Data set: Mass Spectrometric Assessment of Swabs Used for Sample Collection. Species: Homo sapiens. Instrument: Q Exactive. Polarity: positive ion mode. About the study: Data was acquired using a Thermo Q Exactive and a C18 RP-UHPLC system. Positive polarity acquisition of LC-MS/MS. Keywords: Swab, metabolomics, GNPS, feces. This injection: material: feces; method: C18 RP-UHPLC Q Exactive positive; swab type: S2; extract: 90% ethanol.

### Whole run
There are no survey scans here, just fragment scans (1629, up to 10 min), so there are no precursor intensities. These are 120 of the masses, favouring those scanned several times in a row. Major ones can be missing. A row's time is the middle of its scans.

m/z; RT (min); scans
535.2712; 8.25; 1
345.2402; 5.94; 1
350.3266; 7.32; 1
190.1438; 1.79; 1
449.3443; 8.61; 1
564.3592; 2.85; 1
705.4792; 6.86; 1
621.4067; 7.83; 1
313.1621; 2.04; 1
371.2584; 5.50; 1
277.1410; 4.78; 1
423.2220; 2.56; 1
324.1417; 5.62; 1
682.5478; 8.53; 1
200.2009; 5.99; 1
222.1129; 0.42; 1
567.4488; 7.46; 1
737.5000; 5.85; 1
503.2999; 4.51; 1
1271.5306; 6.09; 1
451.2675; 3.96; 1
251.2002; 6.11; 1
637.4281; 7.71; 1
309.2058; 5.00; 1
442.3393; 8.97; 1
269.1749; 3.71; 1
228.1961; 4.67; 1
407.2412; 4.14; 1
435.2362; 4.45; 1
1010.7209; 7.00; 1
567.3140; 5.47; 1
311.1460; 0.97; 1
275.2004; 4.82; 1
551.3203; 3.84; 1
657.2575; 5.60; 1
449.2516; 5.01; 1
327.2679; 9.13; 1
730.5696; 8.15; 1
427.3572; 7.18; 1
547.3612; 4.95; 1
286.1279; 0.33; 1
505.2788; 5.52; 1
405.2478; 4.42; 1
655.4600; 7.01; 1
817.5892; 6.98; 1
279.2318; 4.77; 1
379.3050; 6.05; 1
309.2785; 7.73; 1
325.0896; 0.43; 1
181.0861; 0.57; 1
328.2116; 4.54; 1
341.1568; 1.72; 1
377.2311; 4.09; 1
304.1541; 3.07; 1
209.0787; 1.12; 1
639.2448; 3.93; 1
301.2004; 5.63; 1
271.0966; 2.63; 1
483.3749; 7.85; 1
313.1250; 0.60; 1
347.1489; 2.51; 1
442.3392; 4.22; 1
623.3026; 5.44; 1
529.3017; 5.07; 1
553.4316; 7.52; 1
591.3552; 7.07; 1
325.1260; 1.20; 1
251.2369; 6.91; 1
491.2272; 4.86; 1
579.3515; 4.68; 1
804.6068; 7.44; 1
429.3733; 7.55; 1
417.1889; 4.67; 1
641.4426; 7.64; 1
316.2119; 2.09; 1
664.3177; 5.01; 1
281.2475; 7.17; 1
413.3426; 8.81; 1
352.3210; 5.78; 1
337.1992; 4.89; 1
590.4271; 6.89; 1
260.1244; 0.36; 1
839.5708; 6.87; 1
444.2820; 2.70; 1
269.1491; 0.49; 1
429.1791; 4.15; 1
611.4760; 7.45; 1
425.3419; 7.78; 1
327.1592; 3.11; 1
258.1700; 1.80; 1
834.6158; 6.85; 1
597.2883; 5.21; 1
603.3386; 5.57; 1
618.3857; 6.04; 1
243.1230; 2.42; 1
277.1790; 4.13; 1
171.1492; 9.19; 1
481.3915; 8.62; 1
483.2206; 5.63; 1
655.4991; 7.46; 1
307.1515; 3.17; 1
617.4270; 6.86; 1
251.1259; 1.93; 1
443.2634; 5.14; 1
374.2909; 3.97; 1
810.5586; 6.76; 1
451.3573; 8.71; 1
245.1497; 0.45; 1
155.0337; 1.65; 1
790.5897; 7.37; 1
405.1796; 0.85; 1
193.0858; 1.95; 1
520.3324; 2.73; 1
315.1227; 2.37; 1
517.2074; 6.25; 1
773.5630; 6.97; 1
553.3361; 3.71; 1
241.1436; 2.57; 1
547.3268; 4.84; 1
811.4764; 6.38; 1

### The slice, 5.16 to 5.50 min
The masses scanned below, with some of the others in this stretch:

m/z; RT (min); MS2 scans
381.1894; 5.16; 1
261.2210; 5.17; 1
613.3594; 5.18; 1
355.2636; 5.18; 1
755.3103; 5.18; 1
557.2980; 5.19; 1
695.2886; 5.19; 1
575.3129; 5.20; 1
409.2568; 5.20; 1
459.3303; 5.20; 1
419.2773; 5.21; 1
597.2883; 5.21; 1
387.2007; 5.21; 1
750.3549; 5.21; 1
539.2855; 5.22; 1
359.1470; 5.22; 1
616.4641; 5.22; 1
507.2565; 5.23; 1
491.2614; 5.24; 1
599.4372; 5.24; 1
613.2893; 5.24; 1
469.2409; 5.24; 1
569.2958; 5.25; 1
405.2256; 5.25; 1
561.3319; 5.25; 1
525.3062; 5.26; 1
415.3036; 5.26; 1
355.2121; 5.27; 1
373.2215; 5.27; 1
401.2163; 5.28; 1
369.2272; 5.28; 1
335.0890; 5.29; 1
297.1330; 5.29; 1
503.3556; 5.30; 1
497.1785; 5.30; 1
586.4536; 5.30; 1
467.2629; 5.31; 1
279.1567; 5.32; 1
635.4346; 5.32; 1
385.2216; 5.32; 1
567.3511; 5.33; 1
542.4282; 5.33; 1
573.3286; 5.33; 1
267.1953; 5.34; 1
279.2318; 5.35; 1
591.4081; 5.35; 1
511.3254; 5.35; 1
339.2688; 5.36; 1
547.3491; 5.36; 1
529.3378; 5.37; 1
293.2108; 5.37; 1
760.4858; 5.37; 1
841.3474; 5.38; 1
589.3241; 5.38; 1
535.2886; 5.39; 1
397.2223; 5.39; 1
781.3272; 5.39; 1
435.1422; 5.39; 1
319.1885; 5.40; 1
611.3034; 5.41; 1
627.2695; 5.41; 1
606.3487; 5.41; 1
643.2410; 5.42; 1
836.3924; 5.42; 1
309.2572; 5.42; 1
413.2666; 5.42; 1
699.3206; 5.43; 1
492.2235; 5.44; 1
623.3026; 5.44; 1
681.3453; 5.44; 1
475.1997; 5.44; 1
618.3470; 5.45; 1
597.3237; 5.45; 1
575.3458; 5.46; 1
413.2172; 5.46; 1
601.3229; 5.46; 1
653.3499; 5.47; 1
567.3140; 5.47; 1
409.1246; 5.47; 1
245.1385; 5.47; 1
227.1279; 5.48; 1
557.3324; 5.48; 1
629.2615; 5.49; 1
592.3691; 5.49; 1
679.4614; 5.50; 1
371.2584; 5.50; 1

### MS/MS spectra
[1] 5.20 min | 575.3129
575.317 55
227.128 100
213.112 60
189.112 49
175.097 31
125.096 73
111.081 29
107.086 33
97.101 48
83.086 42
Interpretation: Low-mass fragments fit 125.096 C8H13O+, 111.081 C7H11O+, 107.086 C8H11+, 97.101 C7H13+, 83.086 C6H11+.

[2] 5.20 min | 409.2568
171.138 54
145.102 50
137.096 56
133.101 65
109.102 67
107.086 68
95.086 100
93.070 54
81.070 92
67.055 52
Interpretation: Candidate ion formulas, none certain: C23H37O6+ 0.27. Low-mass fragments fit 171.138 C10H19O2+, 145.102 C11H13+, 137.096 C9H13O+, 133.101 C10H13+, 109.102 C8H13+, 107.086 C8H11+, 95.086 C7H11+, 93.070 C7H9+, 81.070 C6H9+, 67.055 C5H7+.

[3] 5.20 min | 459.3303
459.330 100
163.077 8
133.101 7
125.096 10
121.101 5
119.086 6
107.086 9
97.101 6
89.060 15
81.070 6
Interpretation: Best ion formula, uncertain: C23H48NaO7+. Another ion of the same compound would help confirm this. Estimated probability 0.55.
Peak assignments:
- 81.070: C6H9+
- 89.060: C4H9O2+
- 97.101: C7H13+
- 107.086: C8H11+
- 119.086: C9H11+
- 121.101: C9H13+
- 125.096: C8H13O+
- 133.101: C10H13+
- 163.077: C10H11O2+
- 459.330: C23H48NaO7+ (precursor)

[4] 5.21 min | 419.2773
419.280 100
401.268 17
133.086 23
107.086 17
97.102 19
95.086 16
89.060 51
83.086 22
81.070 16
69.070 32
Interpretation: Candidate ion formulas, none certain: C23H40NaO5+ 0.32. Mass differences fit H2O to 401.268. Low-mass fragments fit 133.086 C6H13O3+, 107.086 C8H11+, 97.102 C7H13+, 95.086 C7H11+, 89.060 C4H9O2+, 83.086 C6H11+, 81.070 C6H9+, 69.070 C5H9+.

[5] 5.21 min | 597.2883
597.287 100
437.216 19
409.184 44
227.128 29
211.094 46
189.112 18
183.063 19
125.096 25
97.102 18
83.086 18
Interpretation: Best ion formula, uncertain: C28H46NaO12+.
Peak assignments:
- 83.086: C6H11+
- 97.102: C7H13+
- 125.096: C8H13O+
- 183.063: C7H12NaO4+
- 189.112: C9H17O4+
- 211.094: C9H16NaO4+
- 227.128: C12H19O4+
- 409.184: C19H30NaO8+ (loss of C9H16O4)
- 437.216: C21H34NaO8+ (loss of C7H12O4)
- 597.287: C28H46NaO12+ (precursor)

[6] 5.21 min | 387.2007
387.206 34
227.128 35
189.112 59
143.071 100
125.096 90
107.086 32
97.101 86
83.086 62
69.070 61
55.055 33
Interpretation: Likely formula C19H30O8 ([M+H]+, ion C19H31O8+). Estimated probability 0.78.
Peak assignments:
- 55.055: C4H7+
- 69.070: C5H9+
- 83.086: C6H11+
- 97.101: C7H13+
- 107.086: C8H11+
- 125.096: C8H13O+
- 143.071: C7H11O3+
- 189.112: C9H17O4+ (loss of C10H14O4)
- 227.128: C12H19O4+ (loss of C7H12O4)
- 387.206: C19H31O8+ (precursor)

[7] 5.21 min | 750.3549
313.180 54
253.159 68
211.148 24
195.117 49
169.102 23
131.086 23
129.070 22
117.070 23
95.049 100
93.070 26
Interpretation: Likely formula C34H52O17 ([M+NH4]+, ion C34H56NO17+). Estimated probability 0.74.
Peak assignments:
- 93.070: C7H9+
- 95.049: C6H7O+
- 117.070: C9H9+
- 129.070: C10H9+
- 131.086: C10H11+
- 169.102: C13H13+
- 195.117: C15H15+
- 211.148: C16H19+
- 253.159: C18H21O+
- 313.180: C20H25O3+

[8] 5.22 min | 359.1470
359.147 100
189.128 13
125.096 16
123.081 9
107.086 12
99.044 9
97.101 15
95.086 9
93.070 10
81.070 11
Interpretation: Best ion formula, uncertain: C18H24NaO6+. A better scan would help confirm this. Estimated probability 0.80.
Peak assignments:
- 81.070: C6H9+
- 93.070: C7H9+
- 95.086: C7H11+
- 97.101: C7H13+
- 99.044: C5H7O2+
- 107.086: C8H11+
- 123.081: C8H11O+
- 125.096: C8H13O+
- 189.128: C13H17O+ (loss of C5H7NaO5)
- 359.147: C18H24NaO6+ (precursor)

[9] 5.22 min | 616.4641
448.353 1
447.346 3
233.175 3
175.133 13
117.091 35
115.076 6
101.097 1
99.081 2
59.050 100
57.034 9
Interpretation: Likely PPG (10), CC(O)COC(C)COC(C)COC(C)COC(C)COC(C)COC(C)COC(C)COC(C)COC(C)CO (C30H62O11, [M+NH4]+). Estimated probability 0.81. Likely class: Organooxygen compounds.
Peak assignments:
- 57.034: C3H5O+
- 59.050: C3H7O+
- 115.076: C6H11O2+
- 117.091: C6H13O2+
- 175.133: C9H19O3+
Possible structures for C30H62O11 [M+NH4]+ (probability):
- PPG (10), CC(O)COC(C)COC(C)COC(C)COC(C)COC(C)COC(C)COC(C)COC(C)COC(C)CO (81%)
- CC(O)COC(C)COC(C)COC(C)COC(C)COCC(C)OCC(C)OCC(C)OCC(C)OCC(C)O (6%)
- none of these (13%)

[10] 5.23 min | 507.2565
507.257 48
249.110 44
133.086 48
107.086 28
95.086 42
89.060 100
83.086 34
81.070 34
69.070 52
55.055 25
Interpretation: Candidate ion formulas, none certain: C25H40NaO9+ 0.29. Low-mass fragments fit 133.086 C6H13O3+, 107.086 C8H11+, 95.086 C7H11+, 89.060 C4H9O2+, 83.086 C6H11+, 81.070 C6H9+, 69.070 C5H9+, 55.055 C4H7+.

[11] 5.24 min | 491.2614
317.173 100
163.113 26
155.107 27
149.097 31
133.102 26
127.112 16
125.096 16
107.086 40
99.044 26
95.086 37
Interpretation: Candidate ion formulas, none certain: C25H40NaO8+ 0.25. Low-mass fragments fit 163.113 C11H15O+, 155.107 C9H15O2+, 149.097 C10H13O+, 133.102 C10H13+, 127.112 C8H15O+, 125.096 C8H13O+, 107.086 C8H11+, 99.044 C5H7O2+, 95.086 C7H11+.

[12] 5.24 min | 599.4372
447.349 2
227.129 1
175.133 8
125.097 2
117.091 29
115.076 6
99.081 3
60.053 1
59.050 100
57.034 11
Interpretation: Comes out with scan 9, and together they fit one molecule, C30H62O11, as [M+NH4]+ there and [M+H]+ here. Level 2: PPG (10) | C30H62O11 | [M+H]+ | CC(O)COC(C)COC(C)COC(C)COC(C)COC(C)COC(C)COC(C)COC(C)COC(C)CO. Class: Organic oxygen compounds > Organooxygen compounds.
Peak assignments:
- 57.034: C3H5O+
- 59.050: C3H7O+
- 99.081: C6H11O+
- 115.076: C6H11O2+
- 117.091: C6H13O2+
- 175.133: C9H19O3+

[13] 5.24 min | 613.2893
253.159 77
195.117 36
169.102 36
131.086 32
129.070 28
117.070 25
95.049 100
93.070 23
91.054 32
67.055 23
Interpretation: Low-mass fragments fit 169.102 C13H13+, 131.086 C10H11+, 129.070 C10H9+, 117.070 C9H9+, 95.049 C6H7O+, 93.070 C7H9+, 91.054 C7H7+, 67.055 C5H7+.

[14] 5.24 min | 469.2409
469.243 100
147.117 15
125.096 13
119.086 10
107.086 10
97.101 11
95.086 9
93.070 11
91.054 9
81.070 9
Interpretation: Best ion formula, uncertain: C22H38NaO9+.
Peak assignments:
- 81.070: C6H9+
- 91.054: C7H7+
- 93.070: C7H9+
- 95.086: C7H11+
- 97.101: C7H13+
- 107.086: C8H11+
- 119.086: C9H11+
- 125.096: C8H13O+
- 147.117: C11H15+
- 469.243: C22H38NaO9+ (precursor)

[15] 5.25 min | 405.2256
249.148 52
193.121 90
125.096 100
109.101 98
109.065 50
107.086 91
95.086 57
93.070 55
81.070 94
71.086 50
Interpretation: Low-mass fragments fit 125.096 C8H13O+, 109.101 C8H13+, 109.065 C7H9O+, 107.086 C8H11+, 95.086 C7H11+, 93.070 C7H9+, 81.070 C6H9+, 71.086 C5H11+.

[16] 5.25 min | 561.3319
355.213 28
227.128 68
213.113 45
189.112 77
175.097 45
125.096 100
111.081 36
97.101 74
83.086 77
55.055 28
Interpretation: Low-mass fragments fit 125.096 C8H13O+, 111.081 C7H11O+, 97.101 C7H13+, 83.086 C6H11+, 55.055 C4H7+.

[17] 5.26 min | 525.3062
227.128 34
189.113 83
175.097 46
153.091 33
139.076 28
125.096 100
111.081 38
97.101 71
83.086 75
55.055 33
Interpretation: Candidate ion formulas, none certain: C28H45O9+ 0.85. If C28H45O9+: peaks explained: 227.128 C12H19O4+, 189.113 C9H17O4+, 175.097 C8H15O4+, 153.091 C9H13O2+, 139.076 C8H11O2+, 125.096 C8H13O+, 111.081 C7H11O+, 97.101 C7H13+, 83.086 C6H11+, 55.055 C4H7+.

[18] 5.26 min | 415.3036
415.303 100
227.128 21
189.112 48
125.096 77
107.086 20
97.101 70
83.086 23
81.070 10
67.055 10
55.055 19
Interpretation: Low-mass fragments fit 125.096 C8H13O+, 107.086 C8H11+, 97.101 C7H13+, 83.086 C6H11+, 81.070 C6H9+, 67.055 C5H7+, 55.055 C4H7+.

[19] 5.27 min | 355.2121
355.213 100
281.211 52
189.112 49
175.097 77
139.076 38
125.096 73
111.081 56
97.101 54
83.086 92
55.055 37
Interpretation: Best ion formula, uncertain: C19H31O6+. Estimated probability 0.88.
Peak assignments:
- 55.055: C4H7+
- 83.086: C6H11+
- 97.101: C7H13+
- 111.081: C7H11O+
- 125.096: C8H13O+
- 139.076: C8H11O2+
- 175.097: C8H15O4+ (loss of C11H16O2)
- 189.112: C9H17O4+ (loss of C10H14O2)
- 281.211: C17H29O3+ (loss of C2H2O3)
- 355.213: C19H31O6+ (precursor)

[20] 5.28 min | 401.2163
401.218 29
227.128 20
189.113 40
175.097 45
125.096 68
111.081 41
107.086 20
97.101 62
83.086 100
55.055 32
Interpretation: Best ion formula, uncertain: C20H33O8+. Estimated probability 0.70.
Peak assignments:
- 55.055: C4H7+
- 83.086: C6H11+
- 97.101: C7H13+
- 107.086: C8H11+
- 111.081: C7H11O+
- 125.096: C8H13O+
- 175.097: C8H15O4+
- 189.113: C9H17O4+
- 227.128: C12H19O4+ (loss of C8H14O4)
- 401.218: C20H33O8+ (precursor)

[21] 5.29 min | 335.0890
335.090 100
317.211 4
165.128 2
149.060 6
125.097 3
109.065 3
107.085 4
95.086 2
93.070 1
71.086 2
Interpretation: Best ion formula, uncertain: C15H20KO6+. Another ion of the same compound would help confirm this. Estimated probability 0.73.
Peak assignments:
- 71.086: C5H11+
- 93.070: C7H9+
- 95.086: C7H11+
- 107.085: C8H11+
- 109.065: C7H9O+
- 125.097: C8H13O+
- 149.060: C9H9O2+ (loss of C6H11KO4)
- 165.128: C11H17O+ (loss of C4H3KO5)
- 335.090: C15H20KO6+ (precursor)

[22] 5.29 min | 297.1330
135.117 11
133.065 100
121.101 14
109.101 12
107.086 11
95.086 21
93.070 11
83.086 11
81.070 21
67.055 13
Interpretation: Likely formula C15H20O6 ([M+H]+, ion C15H21O6+). Estimated probability 0.82.
Peak assignments:
- 67.055: C5H7+
- 81.070: C6H9+
- 83.086: C6H11+
- 93.070: C7H9+
- 95.086: C7H11+
- 107.086: C8H11+ (loss of C7H10O6)
- 109.101: C8H13+ (loss of C7H8O6)
- 121.101: C9H13+ (loss of C6H8O6)
- 133.065: C9H9O+ (loss of C6H12O5)
- 135.117: C10H15+ (loss of C5H6O6)

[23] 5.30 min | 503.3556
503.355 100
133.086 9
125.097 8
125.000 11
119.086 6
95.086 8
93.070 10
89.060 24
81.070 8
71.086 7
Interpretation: Best ion formula, uncertain: C25H52NaO8+. Another ion of the same compound would help confirm this. Estimated probability 0.63.
Peak assignments:
- 71.086: C5H11+
- 81.070: C6H9+
- 89.060: C4H9O2+
- 93.070: C7H9+
- 95.086: C7H11+
- 119.086: C9H11+
- 125.097: C8H13O+
- 133.086: C6H13O3+
- 503.355: C25H52NaO8+ (precursor)

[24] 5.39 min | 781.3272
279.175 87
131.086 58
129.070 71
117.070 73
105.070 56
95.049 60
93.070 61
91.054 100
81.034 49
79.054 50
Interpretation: Best ion formula, uncertain: C36H54NaO17+. Another ion of the same compound would help confirm this. Estimated probability 0.67.
Peak assignments:
- 79.054: C6H7+
- 81.034: C5H5O+
- 91.054: C7H7+
- 93.070: C7H9+
- 95.049: C6H7O+
- 105.070: C8H9+
- 117.070: C9H9+
- 129.070: C10H9+
- 131.086: C10H11+
- 279.175: C20H23O+

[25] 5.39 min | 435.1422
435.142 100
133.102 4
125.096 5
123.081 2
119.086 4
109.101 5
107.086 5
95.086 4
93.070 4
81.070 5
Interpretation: Low-mass fragments fit 133.102 C10H13+, 123.081 C8H11O+, 119.086 C9H11+, 109.101 C8H13+, 107.086 C8H11+, 95.086 C7H11+, 93.070 C7H9+, 81.070 C6H9+.

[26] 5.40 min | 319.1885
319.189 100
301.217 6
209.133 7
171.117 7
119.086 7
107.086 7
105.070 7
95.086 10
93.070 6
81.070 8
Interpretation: Best ion formula, uncertain: C17H28NaO4+. Estimated probability 0.50.
Peak assignments:
- 81.070: C6H9+
- 93.070: C7H9+
- 95.086: C7H11+
- 105.070: C8H9+
- 107.086: C8H11+
- 119.086: C9H11+
- 171.117: C13H15+
- 209.133: C16H17+
- 319.189: C17H28NaO4+ (precursor)

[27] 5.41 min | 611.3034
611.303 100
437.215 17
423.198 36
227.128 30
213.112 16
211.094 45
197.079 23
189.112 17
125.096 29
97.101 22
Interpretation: Best ion formula, uncertain: C29H48NaO12+.
Peak assignments:
- 97.101: C7H13+
- 125.096: C8H13O+
- 189.112: C9H17O4+
- 197.079: C8H14NaO4+
- 211.094: C9H16NaO4+
- 213.112: C11H17O4+
- 227.128: C12H19O4+
- 423.198: C20H32NaO8+ (loss of C9H16O4)
- 437.215: C21H34NaO8+ (loss of C8H14O4)
- 611.303: C29H48NaO12+ (precursor)

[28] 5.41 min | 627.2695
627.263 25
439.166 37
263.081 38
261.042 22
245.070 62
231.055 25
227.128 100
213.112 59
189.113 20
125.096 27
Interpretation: Best ion formula, uncertain: C36H39N2O8+. A better scan would help confirm this. Estimated probability 0.90.
Peak assignments:
- 125.096: C8H13O+
- 189.113: C9H17O4+
- 213.112: C11H17O4+
- 227.128: C12H19O4+
- 263.081: C16H11N2O2+
- 439.166: C27H23N2O4+ (loss of C9H16O4)

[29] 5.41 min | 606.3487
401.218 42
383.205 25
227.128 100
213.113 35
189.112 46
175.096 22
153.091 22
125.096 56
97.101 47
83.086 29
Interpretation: Best ion formula, uncertain: C29H52NO12+.
Peak assignments:
- 83.086: C6H11+
- 97.101: C7H13+
- 125.096: C8H13O+
- 153.091: C9H13O2+
- 175.096: C8H15O4+
- 189.112: C9H17O4+
- 213.113: C11H17O4+
- 227.128: C12H19O4+
- 383.205: C20H31O7+
- 401.218: C20H33O8+

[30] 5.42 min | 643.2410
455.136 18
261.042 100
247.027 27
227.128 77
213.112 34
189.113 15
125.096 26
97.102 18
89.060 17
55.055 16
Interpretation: Candidate ion formulas, none certain: C30H43O13S+ 0.59. The first would be C30H42O13S as [M+H]+. If C30H43O13S+: peaks explained: 455.136 C21H27O9S+, 261.042 C10H13O6S+, 247.027 C9H11O6S+, 227.128 C12H19O4+, 213.112 C11H17O4+, 189.113 C9H17O4+, 125.096 C8H13O+, 97.102 C7H13+, 89.060 C4H9O2+, 55.055 C4H7+.

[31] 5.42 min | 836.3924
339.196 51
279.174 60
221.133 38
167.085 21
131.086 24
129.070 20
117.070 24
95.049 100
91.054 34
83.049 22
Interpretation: Low-mass fragments fit 131.086 C10H11+, 129.070 C10H9+, 117.070 C9H9+, 95.049 C6H7O+, 91.054 C7H7+, 83.049 C5H7O+.

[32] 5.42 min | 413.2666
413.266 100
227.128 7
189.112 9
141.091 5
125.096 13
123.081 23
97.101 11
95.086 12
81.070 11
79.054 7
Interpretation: Likely 12-Ketolithocholic acid, CC(CCC(=O)O)C1CCC2C3CCC4CC(O)CCC4(C)C3CC(=O)C12C or a close isomer (C24H38O4, [M+Na]+). Another ion of the same compound would help confirm this. Estimated probability 0.72.
Peak assignments:
- 79.054: C6H7+
- 81.070: C6H9+
- 95.086: C7H11+
- 97.101: C7H13+
- 123.081: C8H11O+
- 125.096: C8H13O+
- 141.091: C8H13O2+
- 189.112: C9H17O4+
- 227.128: C12H19O4+ (loss of C12H19Na)
- 413.266: C24H38NaO4+ (precursor)

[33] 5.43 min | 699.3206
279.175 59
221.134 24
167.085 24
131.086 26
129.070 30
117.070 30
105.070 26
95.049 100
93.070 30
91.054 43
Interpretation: Best ion formula, uncertain: C34H51O15+. Estimated probability 0.78.
Peak assignments:
- 91.054: C7H7+
- 93.070: C7H9+
- 95.049: C6H7O+
- 105.070: C8H9+
- 117.070: C9H9+
- 129.070: C10H9+
- 131.086: C10H11+
- 167.085: C13H11+
- 221.134: C17H17+
- 279.175: C20H23O+

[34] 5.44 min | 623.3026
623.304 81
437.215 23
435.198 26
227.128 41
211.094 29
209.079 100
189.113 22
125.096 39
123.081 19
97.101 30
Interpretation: Best ion formula, uncertain: C30H48NaO12+. Estimated probability 0.58.
Peak assignments:
- 97.101: C7H13+
- 123.081: C8H11O+
- 125.096: C8H13O+
- 189.113: C9H17O4+
- 209.079: C9H14NaO4+
- 211.094: C9H16NaO4+
- 227.128: C12H19O4+
- 435.198: C21H32NaO8+ (loss of C9H16O4)
- 437.215: C21H34NaO8+ (loss of C9H14O4)
- 623.304: C30H48NaO12+ (precursor)

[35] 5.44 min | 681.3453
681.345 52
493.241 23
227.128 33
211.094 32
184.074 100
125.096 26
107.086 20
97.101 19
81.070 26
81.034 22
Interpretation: Candidate ion formulas, none certain: C33H54NaO13+ 0.26. Low-mass fragments fit 125.096 C8H13O+, 107.086 C8H11+, 97.101 C7H13+, 81.070 C6H9+, 81.034 C5H5O+.

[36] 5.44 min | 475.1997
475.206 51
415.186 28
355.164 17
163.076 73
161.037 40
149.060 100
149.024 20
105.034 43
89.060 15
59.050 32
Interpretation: Low-mass fragments fit 89.060 C4H9O2+, 59.050 C3H7O+.

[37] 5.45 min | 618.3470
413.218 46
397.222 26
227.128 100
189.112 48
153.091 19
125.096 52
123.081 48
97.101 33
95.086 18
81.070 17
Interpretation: Candidate ion formulas, none certain: C30H52NO12+ 0.24. Low-mass fragments fit 125.096 C8H13O+, 123.081 C8H11O+, 97.101 C7H13+, 95.086 C7H11+, 81.070 C6H9+.

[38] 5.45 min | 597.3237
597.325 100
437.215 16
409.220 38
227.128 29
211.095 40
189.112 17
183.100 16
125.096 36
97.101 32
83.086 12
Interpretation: Best ion formula, uncertain: C29H50NaO11+.
Peak assignments:
- 83.086: C6H11+
- 97.101: C7H13+
- 125.096: C8H13O+
- 183.100: C8H16NaO3+
- 189.112: C9H17O4+
- 211.095: C9H16NaO4+
- 227.128: C12H19O4+
- 409.220: C20H34NaO7+ (loss of C9H16O4)
- 437.215: C21H34NaO8+ (loss of C8H16O3)
- 597.325: C29H50NaO11+ (precursor)

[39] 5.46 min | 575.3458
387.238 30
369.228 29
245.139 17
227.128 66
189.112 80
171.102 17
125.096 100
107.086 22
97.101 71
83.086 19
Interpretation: Best ion formula, uncertain: C29H51O11+.
Peak assignments:
- 83.086: C6H11+
- 97.101: C7H13+
- 107.086: C8H11+
- 125.096: C8H13O+
- 171.102: C9H15O3+
- 189.112: C9H17O4+
- 227.128: C12H19O4+
- 245.139: C12H21O5+
- 369.228: C20H33O6+
- 387.238: C20H35O7+ (loss of C9H16O4)

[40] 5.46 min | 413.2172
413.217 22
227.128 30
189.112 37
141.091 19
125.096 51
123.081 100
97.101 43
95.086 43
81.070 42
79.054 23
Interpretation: Candidate ion formulas, none certain: C21H33O8+ 0.85. The first would be C21H32O8 as [M+H]+. If C21H33O8+: assigned product ions: 227.128 C12H19O4+, 189.112 C9H17O4+, 141.091 C8H13O2+, 125.096 C8H13O+, 123.081 C8H11O+, 97.101 C7H13+, 95.086 C7H11+, 81.070 C6H9+, 79.054 C6H7+.

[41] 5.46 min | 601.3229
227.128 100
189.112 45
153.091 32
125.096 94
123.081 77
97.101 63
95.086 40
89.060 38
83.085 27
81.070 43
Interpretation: Likely formula C30H48O12 ([M+H]+, ion C30H49O12+). A better scan would help confirm this. Estimated probability 0.84.
Peak assignments:
- 81.070: C6H9+
- 83.085: C6H11+
- 89.060: C4H9O2+
- 95.086: C7H11+
- 97.101: C7H13+
- 123.081: C8H11O+
- 125.096: C8H13O+
- 153.091: C9H13O2+
- 189.112: C9H17O4+
- 227.128: C12H19O4+

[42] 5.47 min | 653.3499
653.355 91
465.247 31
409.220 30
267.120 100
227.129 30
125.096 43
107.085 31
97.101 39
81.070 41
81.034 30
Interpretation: Best ion formula, uncertain: C32H54NaO12+. Estimated probability 0.59.
Peak assignments:
- 81.034: C5H5O+
- 81.070: C6H9+
- 97.101: C7H13+
- 107.085: C8H11+
- 125.096: C8H13O+
- 227.129: C12H19O4+
- 267.120: C12H20NaO5+
- 409.220: C20H34NaO7+
- 653.355: C32H54NaO12+ (precursor)

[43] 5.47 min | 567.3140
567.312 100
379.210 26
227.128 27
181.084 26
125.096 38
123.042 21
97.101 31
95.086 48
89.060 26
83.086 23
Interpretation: Candidate ion formulas, none certain: C28H48NaO10+ 0.28. Low-mass fragments fit 125.096 C8H13O+, 97.101 C7H13+, 95.086 C7H11+, 89.060 C4H9O2+, 83.086 C6H11+.

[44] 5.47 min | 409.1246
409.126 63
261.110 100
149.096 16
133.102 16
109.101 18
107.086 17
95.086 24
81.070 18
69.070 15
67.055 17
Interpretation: Likely formula C21H22O7 ([M+Na]+, ion C21H22NaO7+). Estimated probability 0.84.
Peak assignments:
- 67.055: C5H7+
- 69.070: C5H9+
- 81.070: C6H9+
- 95.086: C7H11+
- 107.086: C8H11+
- 109.101: C8H13+
- 133.102: C10H13+
- 149.096: C10H13O+
- 261.110: C13H18NaO4+ (loss of C8H4O3)
- 409.126: C21H22NaO7+ (precursor)

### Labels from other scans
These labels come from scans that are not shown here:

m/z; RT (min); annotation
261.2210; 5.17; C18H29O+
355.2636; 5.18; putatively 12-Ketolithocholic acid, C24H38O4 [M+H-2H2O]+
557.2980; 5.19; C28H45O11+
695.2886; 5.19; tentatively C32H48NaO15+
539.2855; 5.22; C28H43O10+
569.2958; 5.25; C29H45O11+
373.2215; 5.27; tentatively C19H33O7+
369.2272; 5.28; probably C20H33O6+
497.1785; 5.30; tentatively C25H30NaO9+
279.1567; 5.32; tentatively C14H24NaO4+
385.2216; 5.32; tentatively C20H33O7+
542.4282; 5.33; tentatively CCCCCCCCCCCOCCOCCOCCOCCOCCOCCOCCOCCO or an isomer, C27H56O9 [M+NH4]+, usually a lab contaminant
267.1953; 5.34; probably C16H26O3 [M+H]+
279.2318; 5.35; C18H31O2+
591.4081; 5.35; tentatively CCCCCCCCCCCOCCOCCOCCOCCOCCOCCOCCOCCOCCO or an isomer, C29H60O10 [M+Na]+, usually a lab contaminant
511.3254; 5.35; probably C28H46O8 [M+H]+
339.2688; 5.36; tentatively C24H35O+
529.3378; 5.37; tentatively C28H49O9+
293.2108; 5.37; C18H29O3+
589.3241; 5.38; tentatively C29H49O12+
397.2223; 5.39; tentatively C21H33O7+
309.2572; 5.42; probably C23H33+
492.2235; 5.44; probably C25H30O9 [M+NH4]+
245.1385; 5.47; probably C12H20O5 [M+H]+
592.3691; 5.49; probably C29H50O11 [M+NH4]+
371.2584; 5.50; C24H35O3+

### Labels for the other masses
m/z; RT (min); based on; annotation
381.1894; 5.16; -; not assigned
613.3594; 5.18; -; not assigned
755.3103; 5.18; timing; probably [M+Na]+ of the molecule that gives 750.3549 (C34H52O17)
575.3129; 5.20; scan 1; not assigned
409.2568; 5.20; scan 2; not assigned
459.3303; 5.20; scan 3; tentatively C23H48NaO7+
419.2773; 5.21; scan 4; not assigned
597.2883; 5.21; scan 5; tentatively C28H46NaO12+
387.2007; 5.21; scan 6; probably C19H30O8 [M+H]+
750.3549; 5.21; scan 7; probably C34H52O17 [M+NH4]+
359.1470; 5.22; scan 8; tentatively C18H24NaO6+
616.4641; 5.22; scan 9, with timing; probably [M+NH4]+ of the molecule that gives 599.4372 (putatively PPG (10)), usually a lab contaminant
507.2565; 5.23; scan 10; not assigned
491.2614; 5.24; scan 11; not assigned
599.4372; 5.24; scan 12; putatively PPG (10), C30H62O11 [M+H]+, usually a lab contaminant
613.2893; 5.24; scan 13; not assigned
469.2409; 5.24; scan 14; tentatively C22H38NaO9+
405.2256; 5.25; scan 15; not assigned
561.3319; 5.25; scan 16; not assigned
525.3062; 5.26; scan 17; not assigned
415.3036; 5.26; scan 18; not assigned
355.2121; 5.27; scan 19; tentatively C19H31O6+
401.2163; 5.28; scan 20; tentatively C20H33O8+
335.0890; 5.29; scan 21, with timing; probably [M+K]+ of the molecule that gives 297.1330 (C15H20O6)
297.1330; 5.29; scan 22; probably C15H20O6 [M+H]+
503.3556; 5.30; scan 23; tentatively C25H52NaO8+
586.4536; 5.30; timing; probably [M+NH4]+ of the molecule that gives 591.4081 (tentatively CCCCCCCCCCCOCCOCCOCCOCCOCCOCCOCCOCCOCCO or an isomer), usually a lab contaminant
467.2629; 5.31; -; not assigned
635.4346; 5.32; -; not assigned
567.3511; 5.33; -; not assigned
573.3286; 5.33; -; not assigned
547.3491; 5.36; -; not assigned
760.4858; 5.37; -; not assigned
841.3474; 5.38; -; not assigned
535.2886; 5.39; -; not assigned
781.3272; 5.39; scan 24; tentatively C36H54NaO17+
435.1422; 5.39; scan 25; not assigned
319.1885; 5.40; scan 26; tentatively C17H28NaO4+
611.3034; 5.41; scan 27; tentatively C29H48NaO12+
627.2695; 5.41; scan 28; tentatively C36H39N2O8+
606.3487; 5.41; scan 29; tentatively C29H52NO12+
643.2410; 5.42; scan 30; not assigned
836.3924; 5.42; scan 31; not assigned
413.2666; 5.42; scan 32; likely 12-Ketolithocholic acid or an isomer, C24H38O4 [M+Na]+
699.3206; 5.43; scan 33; tentatively C34H51O15+
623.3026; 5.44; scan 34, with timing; probably [M+Na]+ of the molecule that gives 601.3229 (C30H48O12)
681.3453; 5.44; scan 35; not assigned
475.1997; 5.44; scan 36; not assigned
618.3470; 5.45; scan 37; not assigned
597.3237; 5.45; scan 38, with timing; probably [M+Na]+ of the molecule that gives 592.3691 (C29H50O11)
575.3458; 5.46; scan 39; tentatively C29H51O11+
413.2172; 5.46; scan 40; not assigned
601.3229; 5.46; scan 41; probably C30H48O12 [M+H]+
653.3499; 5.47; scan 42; tentatively C32H54NaO12+
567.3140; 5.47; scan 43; not assigned
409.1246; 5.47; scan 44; probably C21H22O7 [M+Na]+
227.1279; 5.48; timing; probably [M+H-H2O]+ of the molecule that gives 245.1385 (C12H20O5)
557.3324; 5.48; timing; probably [M+H-H2O]+ of the molecule that gives 592.3691 (C29H50O11)
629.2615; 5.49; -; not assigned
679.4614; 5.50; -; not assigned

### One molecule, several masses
- At 5.21 min, 2 masses probably come from one molecule, C34H52O17: 750.3549 [M+NH4]+ and 755.3103 [M+Na]+.
- At 5.24 min, 2 masses probably come from one molecule, putatively PPG (10) (C30H62O11), usually a lab contaminant: 599.4372 [M+H]+ and 616.4641 [M+NH4]+.
- At 5.29 min, 2 masses probably come from one molecule, C15H20O6: 297.1330 [M+H]+ and 335.0890 [M+K]+.
- At 5.35 min, 2 masses probably come from one molecule, tentatively CCCCCCCCCCCOCCOCCOCCOCCOCCOCCOCCOCCOCCO or an isomer (C29H60O10), usually a lab contaminant: 591.4081 [M+Na]+ and 586.4536 [M+NH4]+.
- At 5.46 min, 2 masses probably come from one molecule, C30H48O12: 601.3229 [M+H]+ and 623.3026 [M+Na]+.
- At 5.47 min, 2 masses probably come from one molecule, C12H20O5: 245.1385 [M+H]+ and 227.1279 [M+H-H2O]+.
- At 5.49 min, 3 masses probably come from one molecule, C29H50O11: 592.3691 [M+NH4]+, 597.3237 [M+Na]+ and 557.3324 [M+H-H2O]+.